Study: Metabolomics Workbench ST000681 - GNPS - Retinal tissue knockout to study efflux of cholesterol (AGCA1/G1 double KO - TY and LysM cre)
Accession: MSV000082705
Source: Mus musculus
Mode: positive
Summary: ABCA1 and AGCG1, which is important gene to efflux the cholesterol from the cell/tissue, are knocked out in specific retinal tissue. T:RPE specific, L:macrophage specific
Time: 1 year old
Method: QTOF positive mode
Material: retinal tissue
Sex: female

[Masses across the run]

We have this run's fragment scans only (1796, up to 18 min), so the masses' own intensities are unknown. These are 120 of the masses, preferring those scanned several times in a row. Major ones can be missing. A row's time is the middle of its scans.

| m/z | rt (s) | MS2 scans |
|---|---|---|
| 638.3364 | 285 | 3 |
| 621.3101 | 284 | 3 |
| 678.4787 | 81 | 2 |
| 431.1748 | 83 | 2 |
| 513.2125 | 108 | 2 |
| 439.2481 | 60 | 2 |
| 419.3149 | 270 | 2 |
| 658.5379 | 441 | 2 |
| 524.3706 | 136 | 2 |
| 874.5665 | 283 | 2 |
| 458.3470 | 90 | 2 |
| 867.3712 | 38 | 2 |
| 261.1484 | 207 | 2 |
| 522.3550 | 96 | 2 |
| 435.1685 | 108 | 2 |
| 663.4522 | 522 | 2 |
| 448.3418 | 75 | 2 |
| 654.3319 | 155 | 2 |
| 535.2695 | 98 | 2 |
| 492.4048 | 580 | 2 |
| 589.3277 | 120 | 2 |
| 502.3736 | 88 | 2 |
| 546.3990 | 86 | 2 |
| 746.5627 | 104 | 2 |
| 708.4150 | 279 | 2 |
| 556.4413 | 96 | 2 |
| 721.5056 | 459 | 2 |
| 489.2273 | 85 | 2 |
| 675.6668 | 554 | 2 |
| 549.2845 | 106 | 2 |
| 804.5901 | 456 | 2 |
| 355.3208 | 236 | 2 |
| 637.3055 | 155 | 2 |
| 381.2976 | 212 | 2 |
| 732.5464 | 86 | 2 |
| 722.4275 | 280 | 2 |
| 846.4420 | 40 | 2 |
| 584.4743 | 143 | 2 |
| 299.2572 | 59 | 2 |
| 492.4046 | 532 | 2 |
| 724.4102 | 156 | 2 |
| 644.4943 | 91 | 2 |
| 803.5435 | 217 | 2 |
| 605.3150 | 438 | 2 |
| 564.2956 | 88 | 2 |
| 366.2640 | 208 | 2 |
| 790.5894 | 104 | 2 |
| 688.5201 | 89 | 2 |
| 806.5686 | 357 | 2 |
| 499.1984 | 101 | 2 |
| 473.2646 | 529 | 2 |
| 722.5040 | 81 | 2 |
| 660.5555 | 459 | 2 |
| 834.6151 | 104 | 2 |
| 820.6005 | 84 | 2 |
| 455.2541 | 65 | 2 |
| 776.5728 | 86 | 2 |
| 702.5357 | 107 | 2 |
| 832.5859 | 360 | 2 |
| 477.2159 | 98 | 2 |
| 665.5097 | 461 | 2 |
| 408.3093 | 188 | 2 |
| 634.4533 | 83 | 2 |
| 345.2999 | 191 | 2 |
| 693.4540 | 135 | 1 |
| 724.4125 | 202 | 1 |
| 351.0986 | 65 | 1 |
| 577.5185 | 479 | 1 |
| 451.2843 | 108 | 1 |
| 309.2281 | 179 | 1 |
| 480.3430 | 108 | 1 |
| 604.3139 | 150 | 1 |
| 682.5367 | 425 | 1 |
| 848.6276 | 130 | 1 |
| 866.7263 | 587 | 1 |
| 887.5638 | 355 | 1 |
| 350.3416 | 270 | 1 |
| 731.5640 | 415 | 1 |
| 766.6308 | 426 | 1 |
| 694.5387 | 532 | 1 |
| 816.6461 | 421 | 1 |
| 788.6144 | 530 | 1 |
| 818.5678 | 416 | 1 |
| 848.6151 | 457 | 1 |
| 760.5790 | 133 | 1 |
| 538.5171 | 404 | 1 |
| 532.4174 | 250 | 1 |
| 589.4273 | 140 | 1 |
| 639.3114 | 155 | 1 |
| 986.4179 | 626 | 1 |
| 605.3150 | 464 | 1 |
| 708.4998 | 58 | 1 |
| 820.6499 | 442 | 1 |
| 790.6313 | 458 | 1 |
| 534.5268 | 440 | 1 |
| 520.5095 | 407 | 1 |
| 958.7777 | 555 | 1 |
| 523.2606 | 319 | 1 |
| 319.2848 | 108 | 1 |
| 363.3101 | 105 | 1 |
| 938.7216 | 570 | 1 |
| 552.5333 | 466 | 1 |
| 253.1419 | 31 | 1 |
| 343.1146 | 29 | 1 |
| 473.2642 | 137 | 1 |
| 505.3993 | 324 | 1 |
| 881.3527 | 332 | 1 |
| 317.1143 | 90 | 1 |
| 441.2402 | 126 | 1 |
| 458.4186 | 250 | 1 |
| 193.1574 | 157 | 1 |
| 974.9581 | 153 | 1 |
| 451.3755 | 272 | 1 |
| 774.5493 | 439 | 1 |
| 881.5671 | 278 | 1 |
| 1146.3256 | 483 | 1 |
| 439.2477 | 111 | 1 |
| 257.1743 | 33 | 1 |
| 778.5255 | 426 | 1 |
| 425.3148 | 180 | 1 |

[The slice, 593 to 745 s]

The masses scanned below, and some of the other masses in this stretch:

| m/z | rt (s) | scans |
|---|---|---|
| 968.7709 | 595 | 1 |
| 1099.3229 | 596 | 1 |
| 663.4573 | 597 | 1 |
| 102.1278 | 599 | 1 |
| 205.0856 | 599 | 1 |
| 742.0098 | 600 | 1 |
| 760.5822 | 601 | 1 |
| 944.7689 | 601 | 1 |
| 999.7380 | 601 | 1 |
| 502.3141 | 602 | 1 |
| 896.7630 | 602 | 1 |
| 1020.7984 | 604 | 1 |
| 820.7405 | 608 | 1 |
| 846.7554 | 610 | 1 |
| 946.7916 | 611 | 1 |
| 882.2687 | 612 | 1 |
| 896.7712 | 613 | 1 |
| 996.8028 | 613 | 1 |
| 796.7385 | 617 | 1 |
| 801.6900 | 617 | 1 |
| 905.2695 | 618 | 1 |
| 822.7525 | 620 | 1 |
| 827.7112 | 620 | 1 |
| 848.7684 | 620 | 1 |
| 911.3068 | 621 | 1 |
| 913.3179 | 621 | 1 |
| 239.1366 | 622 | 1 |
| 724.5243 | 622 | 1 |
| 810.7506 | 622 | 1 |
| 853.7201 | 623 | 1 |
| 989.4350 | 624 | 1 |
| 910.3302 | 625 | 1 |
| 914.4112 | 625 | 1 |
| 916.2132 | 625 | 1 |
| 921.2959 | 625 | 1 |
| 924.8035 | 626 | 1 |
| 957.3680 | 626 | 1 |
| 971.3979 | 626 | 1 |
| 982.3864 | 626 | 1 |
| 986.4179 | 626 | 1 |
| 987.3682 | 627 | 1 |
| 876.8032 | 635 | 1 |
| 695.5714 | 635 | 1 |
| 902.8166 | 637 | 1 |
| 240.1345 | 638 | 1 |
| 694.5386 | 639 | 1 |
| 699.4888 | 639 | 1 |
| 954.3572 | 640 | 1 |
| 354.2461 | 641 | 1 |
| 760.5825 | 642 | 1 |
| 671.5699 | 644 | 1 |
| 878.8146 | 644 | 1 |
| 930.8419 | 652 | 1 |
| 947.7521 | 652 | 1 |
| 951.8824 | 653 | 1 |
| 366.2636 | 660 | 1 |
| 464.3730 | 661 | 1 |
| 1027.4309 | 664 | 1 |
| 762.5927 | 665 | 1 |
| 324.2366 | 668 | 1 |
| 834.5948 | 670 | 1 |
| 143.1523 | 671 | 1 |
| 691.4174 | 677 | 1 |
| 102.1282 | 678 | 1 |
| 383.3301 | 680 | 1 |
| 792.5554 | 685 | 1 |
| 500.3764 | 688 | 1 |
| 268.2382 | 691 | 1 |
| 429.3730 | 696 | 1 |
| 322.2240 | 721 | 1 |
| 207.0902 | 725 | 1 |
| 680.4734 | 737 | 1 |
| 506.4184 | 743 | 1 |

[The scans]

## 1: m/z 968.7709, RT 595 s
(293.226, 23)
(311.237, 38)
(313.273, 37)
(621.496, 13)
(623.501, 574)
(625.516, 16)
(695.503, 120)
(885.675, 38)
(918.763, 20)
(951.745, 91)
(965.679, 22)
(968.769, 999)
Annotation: Peaks explained: 951.745 C63H99O6+, 695.503 C47H67O4+, 623.501 C41H67O4+. triacylglycerol; TG 60:12; C63H98O6; [M+NH4]+.

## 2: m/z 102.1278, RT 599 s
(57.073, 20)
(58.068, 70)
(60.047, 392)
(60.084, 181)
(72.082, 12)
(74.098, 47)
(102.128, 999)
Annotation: Best ion formula, uncertain: C6H16N+.

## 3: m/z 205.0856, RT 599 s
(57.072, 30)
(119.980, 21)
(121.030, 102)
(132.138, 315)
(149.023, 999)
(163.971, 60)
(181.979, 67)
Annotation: [M+H-H2O]+ of C12H14O4, probably Monobutyl phthalate, CCCCOC(=O)c1ccccc1C(=O)O. Likely class: Benzene and substituted derivatives.
Candidates for C12H14O4 [M+H-H2O]+, with the chance of each: Monobutyl phthalate, CCCCOC(=O)c1ccccc1C(=O)O (82%) | none of these (18%)

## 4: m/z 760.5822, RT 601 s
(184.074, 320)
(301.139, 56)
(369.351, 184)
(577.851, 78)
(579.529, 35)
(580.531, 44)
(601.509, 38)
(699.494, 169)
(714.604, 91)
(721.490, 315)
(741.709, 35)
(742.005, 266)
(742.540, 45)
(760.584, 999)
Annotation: Assigned product ions: 369.351 C27H45+, 301.139 C11H26O7P+, 184.074 C5H15NO4P+. Lipid: PC 34:1 (C42H82NO8P, [M+H]+).

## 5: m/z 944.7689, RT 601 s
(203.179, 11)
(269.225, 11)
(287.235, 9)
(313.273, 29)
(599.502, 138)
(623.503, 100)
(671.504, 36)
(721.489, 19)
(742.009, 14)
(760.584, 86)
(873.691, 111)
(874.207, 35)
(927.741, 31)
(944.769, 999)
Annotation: Fragment formulas: 873.691 C57H93O6+, 760.584 C49H78NO5+, 623.503 C41H67O4+, 599.502 C39H67O4+. Composition C61H102NO6+; not identified further. Likely class: Glycerolipids.

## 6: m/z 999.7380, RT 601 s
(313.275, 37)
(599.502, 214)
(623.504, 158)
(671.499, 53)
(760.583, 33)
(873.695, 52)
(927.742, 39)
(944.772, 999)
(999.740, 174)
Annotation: Best ion formula, uncertain: C65H100NaO6+. Another ion of the same compound would help confirm this. Some main peaks are unassigned, so the spectrum may be mixed.

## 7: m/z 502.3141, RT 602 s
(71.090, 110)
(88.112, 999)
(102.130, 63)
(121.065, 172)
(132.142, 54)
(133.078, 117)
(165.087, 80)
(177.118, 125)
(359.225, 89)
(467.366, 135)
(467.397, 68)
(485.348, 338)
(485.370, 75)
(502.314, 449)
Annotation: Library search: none. No confident formula. Fragments with one fitting formula: 121.065 C8H9O+, 88.112 C5H14N+.

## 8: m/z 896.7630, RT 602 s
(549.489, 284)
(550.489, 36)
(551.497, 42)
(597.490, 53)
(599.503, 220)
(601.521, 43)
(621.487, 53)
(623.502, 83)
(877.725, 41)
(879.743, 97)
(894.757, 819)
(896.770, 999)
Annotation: Assigned product ions: 879.743 C57H99O6+, 623.502 C41H67O4+, 599.503 C39H67O4+, 549.489 C35H65O4+. Composition C57H102NO6+; not identified further.

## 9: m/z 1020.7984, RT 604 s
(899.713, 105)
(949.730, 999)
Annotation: Assigned product ions: 949.730 C63H97O6+, 899.713 C59H95O6+. Best ion formula, uncertain: C67H106NO6+.

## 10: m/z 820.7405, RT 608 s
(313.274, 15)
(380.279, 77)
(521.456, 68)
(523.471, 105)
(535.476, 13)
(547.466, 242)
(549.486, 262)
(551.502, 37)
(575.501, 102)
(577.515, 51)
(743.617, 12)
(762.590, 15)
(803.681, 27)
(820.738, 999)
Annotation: Fragment formulas: 575.501 C37H67O4+, 549.486 C35H65O4+, 523.471 C33H63O4+. Composition C51H98NO6+; not identified further. Likely class: Glycerolipids.

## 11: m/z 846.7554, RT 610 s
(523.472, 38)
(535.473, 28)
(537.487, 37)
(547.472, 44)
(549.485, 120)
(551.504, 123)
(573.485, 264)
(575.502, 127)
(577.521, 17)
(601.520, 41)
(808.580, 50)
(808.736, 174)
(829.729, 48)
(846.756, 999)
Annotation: Composition C53H100NO6+; not identified further. Likely class: Glycerolipids.

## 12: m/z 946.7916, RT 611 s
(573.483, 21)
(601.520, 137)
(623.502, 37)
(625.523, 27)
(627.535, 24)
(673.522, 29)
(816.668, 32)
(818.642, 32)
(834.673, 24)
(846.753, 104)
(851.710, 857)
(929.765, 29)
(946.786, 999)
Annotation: Best ion formula, uncertain: C61H104NO6+.

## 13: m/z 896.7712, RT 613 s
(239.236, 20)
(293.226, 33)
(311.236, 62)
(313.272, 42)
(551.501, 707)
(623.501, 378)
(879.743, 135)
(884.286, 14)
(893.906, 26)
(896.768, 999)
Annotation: Fragment formulas: 879.743 C57H99O6+, 623.501 C41H67O4+, 551.501 C35H67O4+. Lipid: TG 54:6 (C57H98O6, [M+NH4]+).

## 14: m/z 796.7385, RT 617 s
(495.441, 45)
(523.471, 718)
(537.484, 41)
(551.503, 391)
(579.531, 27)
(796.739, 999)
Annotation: Peaks explained: 551.503 C35H67O4+, 537.484 C34H65O4+, 523.471 C33H63O4+, 495.441 C31H59O4+. [M+NH4]+ of TG 46:0, C49H94O6 (rule-based lipid annotation). Only the total of carbons and double bonds is known.

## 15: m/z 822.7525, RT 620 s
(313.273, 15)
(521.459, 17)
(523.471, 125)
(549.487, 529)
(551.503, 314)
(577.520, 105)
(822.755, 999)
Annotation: Lipid: TG 48:1 (C51H96O6, [M+NH4]+).

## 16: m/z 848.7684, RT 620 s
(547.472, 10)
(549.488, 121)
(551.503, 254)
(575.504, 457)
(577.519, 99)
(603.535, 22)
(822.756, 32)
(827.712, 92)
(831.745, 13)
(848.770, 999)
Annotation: Fragments: 575.504 C37H67O4+, 551.503 C35H67O4+, 549.488 C35H65O4+. triacylglycerol; TG 50:2; C53H98O6; [M+NH4]+.

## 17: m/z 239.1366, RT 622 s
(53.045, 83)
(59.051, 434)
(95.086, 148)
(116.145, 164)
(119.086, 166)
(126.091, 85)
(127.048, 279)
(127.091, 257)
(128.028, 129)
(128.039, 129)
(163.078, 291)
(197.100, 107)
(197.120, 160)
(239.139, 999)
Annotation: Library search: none. No confident formula. Fragments with one fitting formula: 95.086 C7H11+.

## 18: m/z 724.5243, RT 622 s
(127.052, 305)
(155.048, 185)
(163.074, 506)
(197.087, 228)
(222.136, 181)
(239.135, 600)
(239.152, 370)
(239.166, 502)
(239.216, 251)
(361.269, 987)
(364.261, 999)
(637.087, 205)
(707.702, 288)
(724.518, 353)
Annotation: Assigned ions: 364.261 C18H39NO4P+, 127.052 C3H12O3P+. Best ion formula, uncertain: C41H75NO7P+.

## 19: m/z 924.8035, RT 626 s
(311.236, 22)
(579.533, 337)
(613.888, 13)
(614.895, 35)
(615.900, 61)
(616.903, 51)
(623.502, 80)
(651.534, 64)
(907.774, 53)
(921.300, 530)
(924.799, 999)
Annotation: Assigned product ions: 907.774 C59H103O6+, 651.534 C43H71O4+, 623.502 C41H67O4+, 579.533 C37H71O4+, 311.236 C22H31O+. Level 3: TG 56:6 | C59H102O6 | [M+NH4]+.

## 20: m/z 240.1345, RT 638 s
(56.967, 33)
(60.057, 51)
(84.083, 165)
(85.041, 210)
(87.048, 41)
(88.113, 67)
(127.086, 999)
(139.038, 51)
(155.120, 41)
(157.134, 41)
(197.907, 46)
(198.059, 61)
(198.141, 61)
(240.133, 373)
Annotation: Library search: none. Ranked ion formulas (unconfirmed): C11H18N3O3+ 0.11.

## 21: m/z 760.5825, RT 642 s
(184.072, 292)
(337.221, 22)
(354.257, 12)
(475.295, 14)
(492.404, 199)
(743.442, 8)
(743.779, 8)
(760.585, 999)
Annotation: Assigned product ions: 492.404 C30H54NO4+, 184.072 C5H15NO4P+. [M+H]+ of PC 34:1, C42H82NO8P (rule-based lipid annotation).

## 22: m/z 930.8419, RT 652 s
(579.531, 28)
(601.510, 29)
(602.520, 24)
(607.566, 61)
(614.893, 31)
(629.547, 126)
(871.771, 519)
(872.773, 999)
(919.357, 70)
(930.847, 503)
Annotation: Best ion formula, uncertain: C59H110NO6+. Likely class: Glycerolipids. The selected precursor is its M+2 isotope peak.

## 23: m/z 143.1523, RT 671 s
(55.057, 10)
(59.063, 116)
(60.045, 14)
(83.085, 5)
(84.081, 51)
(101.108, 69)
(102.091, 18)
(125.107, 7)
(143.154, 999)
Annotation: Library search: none. No confident formula.

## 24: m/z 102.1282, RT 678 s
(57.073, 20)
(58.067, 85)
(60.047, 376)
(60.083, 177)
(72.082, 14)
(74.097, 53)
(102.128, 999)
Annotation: Best ion formula, uncertain: C6H16N+.

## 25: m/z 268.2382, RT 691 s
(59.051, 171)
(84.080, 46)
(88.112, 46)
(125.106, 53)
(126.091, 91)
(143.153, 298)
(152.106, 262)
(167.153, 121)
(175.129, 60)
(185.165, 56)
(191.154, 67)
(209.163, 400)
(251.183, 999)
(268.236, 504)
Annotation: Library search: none. No confident formula. Fragments with one fitting formula: 143.153 C8H19N2+, 126.091 C7H12NO+.

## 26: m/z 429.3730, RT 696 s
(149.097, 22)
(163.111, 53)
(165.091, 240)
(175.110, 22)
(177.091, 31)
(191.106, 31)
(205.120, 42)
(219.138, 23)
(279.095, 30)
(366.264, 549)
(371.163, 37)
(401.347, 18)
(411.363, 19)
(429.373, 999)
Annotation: Best ion formula, uncertain: C29H49O2+.

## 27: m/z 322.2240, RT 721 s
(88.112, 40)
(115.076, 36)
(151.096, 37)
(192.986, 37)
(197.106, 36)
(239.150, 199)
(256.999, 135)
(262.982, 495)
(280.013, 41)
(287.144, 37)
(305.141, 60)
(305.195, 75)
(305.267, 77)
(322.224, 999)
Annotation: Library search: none. No confident formula. Fragments with one fitting formula: 115.076 C6H11O2+, 88.112 C5H14N+.

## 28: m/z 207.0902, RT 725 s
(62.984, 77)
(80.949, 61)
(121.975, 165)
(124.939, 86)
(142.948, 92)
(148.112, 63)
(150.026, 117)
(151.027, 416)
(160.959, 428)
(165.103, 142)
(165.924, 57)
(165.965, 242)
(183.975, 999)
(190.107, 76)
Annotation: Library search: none. No confident formula. Neutral losses: C4H8 to 151.027.

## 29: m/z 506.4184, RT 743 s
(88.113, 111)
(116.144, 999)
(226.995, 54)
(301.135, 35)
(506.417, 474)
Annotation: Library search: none. Ranked ion formulas (unconfirmed): C31H56NO4+ 0.31. Fragments with one fitting formula: 116.144 C7H18N+.

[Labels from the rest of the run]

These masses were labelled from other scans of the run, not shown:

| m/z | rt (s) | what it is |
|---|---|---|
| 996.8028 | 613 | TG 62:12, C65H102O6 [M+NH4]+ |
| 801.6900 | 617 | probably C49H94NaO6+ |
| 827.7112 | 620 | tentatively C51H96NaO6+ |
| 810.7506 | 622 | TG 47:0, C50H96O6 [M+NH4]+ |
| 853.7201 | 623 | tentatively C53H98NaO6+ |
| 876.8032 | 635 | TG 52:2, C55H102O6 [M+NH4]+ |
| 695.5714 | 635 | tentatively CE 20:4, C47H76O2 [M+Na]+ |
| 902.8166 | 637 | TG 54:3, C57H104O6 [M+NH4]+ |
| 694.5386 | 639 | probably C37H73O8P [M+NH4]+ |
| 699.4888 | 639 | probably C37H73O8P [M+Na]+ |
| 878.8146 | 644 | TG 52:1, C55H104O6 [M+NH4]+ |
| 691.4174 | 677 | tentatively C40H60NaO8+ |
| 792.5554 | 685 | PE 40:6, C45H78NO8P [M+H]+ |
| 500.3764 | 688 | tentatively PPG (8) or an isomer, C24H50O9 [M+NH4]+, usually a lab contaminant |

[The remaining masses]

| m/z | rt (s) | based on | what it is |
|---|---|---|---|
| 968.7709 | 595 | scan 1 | TG 60:12, C63H98O6 [M+NH4]+ |
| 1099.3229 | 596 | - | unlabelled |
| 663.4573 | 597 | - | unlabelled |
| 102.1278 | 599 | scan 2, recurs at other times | tentatively C6H16N+ (perhaps background, or a peak's tail) |
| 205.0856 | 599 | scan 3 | likely Monobutyl phthalate, C12H14O4 [M+H-H2O]+, usually a lab contaminant |
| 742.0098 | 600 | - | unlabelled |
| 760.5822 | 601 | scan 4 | PC 34:1, C42H82NO8P [M+H]+ |
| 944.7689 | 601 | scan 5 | C61H102NO6+ |
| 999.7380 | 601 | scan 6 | tentatively C65H100NaO6+ (the spectrum may be mixed) |
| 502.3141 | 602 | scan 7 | unlabelled |
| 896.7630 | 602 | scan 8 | probably C57H102NO6+ |
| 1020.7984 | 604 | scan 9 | tentatively C67H106NO6+ |
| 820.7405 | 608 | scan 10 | C51H98NO6+ |
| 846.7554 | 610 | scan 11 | C53H100NO6+ |
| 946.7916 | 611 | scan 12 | tentatively C61H104NO6+ |
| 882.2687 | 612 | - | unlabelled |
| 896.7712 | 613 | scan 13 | TG 54:6, C57H98O6 [M+NH4]+ |
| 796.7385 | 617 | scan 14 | TG 46:0, C49H94O6 [M+NH4]+ |
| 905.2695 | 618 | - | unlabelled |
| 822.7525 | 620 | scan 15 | TG 48:1, C51H96O6 [M+NH4]+ |
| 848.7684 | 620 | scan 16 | TG 50:2, C53H98O6 [M+NH4]+ |
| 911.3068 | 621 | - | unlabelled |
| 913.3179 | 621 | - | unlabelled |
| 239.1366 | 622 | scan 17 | unlabelled |
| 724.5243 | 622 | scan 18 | tentatively C41H75NO7P+ |
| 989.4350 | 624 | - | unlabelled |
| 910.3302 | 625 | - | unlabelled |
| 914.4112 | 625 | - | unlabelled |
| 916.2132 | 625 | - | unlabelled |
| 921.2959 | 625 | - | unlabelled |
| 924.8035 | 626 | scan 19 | TG 56:6, C59H102O6 [M+NH4]+ |
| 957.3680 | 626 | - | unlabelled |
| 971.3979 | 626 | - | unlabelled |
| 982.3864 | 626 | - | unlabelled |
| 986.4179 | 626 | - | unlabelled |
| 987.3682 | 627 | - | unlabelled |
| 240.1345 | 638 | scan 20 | unlabelled |
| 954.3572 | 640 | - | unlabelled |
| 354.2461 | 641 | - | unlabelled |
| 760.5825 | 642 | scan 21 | PC 34:1, C42H82NO8P [M+H]+ |
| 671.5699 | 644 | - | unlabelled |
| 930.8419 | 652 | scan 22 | perhaps an isotope peak of C59H110NO6+ |
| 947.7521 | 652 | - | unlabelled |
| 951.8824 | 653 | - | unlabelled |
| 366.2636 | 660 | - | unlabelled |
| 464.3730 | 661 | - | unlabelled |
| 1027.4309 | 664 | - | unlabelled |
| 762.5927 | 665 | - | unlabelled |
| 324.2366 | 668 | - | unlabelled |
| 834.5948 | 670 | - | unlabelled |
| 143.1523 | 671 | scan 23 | unlabelled |
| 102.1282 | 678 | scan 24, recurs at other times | tentatively C6H16N+ (perhaps background, or a peak's tail) |
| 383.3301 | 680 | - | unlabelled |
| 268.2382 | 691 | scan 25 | unlabelled |
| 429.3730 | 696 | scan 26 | tentatively C29H49O2+ |
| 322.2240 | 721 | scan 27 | unlabelled |
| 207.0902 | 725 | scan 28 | unlabelled |
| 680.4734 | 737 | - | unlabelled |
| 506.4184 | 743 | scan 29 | unlabelled |